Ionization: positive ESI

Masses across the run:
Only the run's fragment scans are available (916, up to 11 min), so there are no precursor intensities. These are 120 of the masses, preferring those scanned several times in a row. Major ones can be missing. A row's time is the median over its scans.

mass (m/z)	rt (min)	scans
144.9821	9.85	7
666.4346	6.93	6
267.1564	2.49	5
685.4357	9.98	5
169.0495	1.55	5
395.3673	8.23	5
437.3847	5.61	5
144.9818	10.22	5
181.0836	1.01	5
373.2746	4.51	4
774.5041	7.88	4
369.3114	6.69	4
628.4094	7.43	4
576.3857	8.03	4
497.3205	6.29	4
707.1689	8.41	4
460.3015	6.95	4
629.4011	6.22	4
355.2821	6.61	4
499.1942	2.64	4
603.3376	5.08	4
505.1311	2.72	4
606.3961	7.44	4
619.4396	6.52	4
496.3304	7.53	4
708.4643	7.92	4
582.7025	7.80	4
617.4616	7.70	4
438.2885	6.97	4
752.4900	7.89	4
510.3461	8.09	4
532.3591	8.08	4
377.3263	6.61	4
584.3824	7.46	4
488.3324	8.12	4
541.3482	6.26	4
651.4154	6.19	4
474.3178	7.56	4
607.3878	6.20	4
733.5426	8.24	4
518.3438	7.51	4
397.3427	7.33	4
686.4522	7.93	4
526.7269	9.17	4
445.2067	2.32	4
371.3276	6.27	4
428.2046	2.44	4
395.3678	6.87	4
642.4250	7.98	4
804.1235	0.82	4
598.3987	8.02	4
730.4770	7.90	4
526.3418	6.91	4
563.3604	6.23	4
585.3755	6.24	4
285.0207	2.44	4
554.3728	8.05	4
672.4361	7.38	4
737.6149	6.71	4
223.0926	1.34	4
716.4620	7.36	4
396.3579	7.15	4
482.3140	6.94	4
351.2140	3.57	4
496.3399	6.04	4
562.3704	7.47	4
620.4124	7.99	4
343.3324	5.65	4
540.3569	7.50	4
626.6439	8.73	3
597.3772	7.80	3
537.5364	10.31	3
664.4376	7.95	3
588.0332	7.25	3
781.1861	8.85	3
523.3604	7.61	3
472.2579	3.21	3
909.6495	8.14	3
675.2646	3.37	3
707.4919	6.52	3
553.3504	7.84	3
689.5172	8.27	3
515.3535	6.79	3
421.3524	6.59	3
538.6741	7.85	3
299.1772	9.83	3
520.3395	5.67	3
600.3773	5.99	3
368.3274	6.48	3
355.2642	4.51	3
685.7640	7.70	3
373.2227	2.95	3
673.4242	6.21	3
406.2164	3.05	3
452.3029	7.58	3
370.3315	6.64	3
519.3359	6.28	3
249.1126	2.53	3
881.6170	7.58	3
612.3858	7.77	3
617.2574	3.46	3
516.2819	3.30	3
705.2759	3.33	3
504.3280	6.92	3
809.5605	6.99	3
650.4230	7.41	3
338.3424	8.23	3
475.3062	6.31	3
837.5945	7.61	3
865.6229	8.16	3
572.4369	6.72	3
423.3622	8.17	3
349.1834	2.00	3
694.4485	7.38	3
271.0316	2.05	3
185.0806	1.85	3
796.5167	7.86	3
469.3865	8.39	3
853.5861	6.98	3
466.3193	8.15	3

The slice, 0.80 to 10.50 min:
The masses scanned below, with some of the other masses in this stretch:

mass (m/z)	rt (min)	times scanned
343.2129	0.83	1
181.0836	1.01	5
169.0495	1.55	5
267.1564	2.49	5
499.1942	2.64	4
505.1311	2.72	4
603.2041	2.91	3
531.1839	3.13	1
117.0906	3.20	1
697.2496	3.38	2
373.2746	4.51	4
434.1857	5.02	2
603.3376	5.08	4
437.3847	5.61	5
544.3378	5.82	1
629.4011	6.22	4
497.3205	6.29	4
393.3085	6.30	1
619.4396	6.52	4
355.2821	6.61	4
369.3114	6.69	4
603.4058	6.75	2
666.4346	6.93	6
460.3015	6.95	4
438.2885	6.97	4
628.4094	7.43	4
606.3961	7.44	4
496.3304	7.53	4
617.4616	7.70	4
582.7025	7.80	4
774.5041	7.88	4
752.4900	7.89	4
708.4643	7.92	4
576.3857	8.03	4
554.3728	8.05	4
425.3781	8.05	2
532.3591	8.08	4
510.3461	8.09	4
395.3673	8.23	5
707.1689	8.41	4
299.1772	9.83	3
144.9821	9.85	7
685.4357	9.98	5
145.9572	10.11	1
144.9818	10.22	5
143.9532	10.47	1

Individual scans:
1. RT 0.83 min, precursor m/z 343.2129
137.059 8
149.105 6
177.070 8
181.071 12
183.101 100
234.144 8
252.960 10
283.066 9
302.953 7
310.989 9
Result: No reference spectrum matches. Tentative formulas, best first: C18H31O6+ 0.13.

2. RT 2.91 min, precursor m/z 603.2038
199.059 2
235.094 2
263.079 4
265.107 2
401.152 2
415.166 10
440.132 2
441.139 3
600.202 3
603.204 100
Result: Best ion formula, uncertain: C28H36NaO13+. This scan alone may not settle the call.

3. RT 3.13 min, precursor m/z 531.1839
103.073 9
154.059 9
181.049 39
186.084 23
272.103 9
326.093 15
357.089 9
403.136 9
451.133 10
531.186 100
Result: The ion is C25H32NaO11+. Another ion of the same compound would help confirm this.

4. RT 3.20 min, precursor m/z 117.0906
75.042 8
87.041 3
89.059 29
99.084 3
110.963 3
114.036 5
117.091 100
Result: Ion C6H13O2+, likely [M+H]+ of C6H12O2; structure open. This scan alone may not settle the call. Estimated probability 0.90.
Peak formulas, by exact mass:
  89.059: C4H9O2+ (loss of C2H4)
  117.091: C6H13O2+ (precursor)
Structure candidates for C6H12O2 [M+H]+, most likely first:
  0.34 Butyl acetate, CCCCOC(C)=O
  0.17 ethyl butanoate, CCCC(=O)OCC
  0.08 Ethyl isobutyrate, CCOC(=O)C(C)C
  0.04 4-ethyl-5-methyl-1,3-dioxolane, CCC1OCOC1C
  0.37 not listed

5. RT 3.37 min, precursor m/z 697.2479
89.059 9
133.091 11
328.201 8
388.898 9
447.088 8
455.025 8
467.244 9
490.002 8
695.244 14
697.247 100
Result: The ion is C34H42NaO14+. Another ion of the same compound would help confirm this.

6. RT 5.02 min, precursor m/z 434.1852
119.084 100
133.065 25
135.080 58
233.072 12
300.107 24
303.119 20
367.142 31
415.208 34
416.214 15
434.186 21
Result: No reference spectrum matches. Formula: undetermined.

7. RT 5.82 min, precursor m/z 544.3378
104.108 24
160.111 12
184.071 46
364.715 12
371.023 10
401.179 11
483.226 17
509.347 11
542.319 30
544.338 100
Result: Best ion formula, uncertain: C26H52NNaO7P+.

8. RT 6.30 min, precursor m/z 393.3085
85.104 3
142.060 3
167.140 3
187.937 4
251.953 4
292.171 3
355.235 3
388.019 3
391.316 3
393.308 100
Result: The ion is C21H42N2NaO3+. Another ion of the same compound would help confirm this.

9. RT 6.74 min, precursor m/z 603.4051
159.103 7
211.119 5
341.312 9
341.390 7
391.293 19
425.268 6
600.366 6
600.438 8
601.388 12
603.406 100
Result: Best ion formula, uncertain: C30H60NaO10+. Another ion of the same compound would help confirm this.

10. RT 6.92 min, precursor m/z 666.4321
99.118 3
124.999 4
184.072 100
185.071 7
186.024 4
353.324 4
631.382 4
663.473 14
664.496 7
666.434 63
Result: Likely the lipid PC 25:1;O2 (C33H64NO10P, [M+H]+). Estimated probability 0.76.
Peak formulas, by exact mass:
  184.072: C5H15NO4P+
  666.434: C33H65NO10P+ (precursor)

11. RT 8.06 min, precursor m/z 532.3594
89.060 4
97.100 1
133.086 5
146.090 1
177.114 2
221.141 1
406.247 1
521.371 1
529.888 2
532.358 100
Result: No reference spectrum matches. Formula: undetermined. Low-mass fragments fit 133.086 C6H13O3+, 89.060 C4H9O2+.

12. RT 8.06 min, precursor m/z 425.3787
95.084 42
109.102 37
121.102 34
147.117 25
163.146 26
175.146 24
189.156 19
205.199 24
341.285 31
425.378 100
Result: The ion is C30H49O+.

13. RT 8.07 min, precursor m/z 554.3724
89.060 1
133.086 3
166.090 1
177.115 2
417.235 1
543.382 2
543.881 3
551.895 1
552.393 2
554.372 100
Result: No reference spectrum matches. Formula: undetermined. Low-mass fragments fit 133.086 C6H13O3+, 89.060 C4H9O2+.

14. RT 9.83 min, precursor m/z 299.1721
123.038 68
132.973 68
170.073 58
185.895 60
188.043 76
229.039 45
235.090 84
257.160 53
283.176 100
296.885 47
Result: Best ion formula, uncertain: C16H24N2NaO2+. This scan alone may not settle the call.

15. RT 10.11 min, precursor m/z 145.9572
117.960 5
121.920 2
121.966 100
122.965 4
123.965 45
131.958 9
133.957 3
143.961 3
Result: Reads as inorganic or metal-containing ion. Estimated probability 0.80.

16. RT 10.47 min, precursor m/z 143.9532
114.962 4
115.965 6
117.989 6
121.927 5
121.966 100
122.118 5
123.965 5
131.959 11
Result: Reads as inorganic or metal-containing ion. Estimated probability 0.80.

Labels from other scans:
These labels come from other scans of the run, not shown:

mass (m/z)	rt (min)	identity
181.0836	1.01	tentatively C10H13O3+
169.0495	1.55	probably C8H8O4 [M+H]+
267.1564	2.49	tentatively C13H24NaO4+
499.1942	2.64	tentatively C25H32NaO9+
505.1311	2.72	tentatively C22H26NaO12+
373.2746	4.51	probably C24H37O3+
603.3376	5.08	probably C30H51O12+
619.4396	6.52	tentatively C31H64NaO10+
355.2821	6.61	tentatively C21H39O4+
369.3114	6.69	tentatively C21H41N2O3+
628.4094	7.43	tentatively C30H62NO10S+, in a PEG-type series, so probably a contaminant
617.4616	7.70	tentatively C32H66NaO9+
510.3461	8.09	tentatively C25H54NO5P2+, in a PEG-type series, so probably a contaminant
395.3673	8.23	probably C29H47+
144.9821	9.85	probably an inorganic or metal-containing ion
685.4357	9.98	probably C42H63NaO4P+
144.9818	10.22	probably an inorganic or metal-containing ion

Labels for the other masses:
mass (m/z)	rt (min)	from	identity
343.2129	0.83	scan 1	not assigned
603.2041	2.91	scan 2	tentatively C28H36NaO13+
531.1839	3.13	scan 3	probably C25H32NaO11+
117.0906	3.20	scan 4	probably C6H12O2 [M+H]+
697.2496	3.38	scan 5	probably C34H42NaO14+
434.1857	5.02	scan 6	not assigned
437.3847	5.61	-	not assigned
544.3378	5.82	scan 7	tentatively C26H52NNaO7P+
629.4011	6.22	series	likely a PEG-type polymer or detergent, in a series 44.026 Da apart in neutral mass
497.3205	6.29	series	likely a PEG-type polymer or detergent, in a series 44.026 Da apart in neutral mass
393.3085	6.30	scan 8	probably C21H42N2NaO3+
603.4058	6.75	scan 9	tentatively C30H60NaO10+
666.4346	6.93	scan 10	likely PC 25:1;O2, C33H64NO10P [M+H]+
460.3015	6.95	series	likely a PEG-type polymer or detergent, in a series 44.026 Da apart in neutral mass
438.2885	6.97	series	likely a PEG-type polymer or detergent, in a series 44.026 Da apart in neutral mass
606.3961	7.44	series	likely a PEG-type polymer or detergent, in a series 44.026 Da apart in neutral mass
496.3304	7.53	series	likely a PEG-type polymer or detergent, in a series 44.026 Da apart in neutral mass
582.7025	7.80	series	likely a PEG-type polymer or detergent, in a series 44.026 Da apart in neutral mass
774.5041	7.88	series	likely a PEG-type polymer or detergent, in a series 44.026 Da apart in neutral mass
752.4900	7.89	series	likely a PEG-type polymer or detergent, in a series 44.026 Da apart in neutral mass
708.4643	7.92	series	likely a PEG-type polymer or detergent, in a series 44.026 Da apart in neutral mass
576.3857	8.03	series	likely a PEG-type polymer or detergent, in a series 44.026 Da apart in neutral mass
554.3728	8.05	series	likely a PEG-type polymer or detergent, in a series 44.026 Da apart in neutral mass
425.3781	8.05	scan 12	probably C30H49O+
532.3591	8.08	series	likely a PEG-type polymer or detergent, in a series 44.026 Da apart in neutral mass
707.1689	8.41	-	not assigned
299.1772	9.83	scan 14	tentatively C16H24N2NaO2+
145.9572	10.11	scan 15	probably an inorganic or metal-containing ion
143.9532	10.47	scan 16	probably an inorganic or metal-containing ion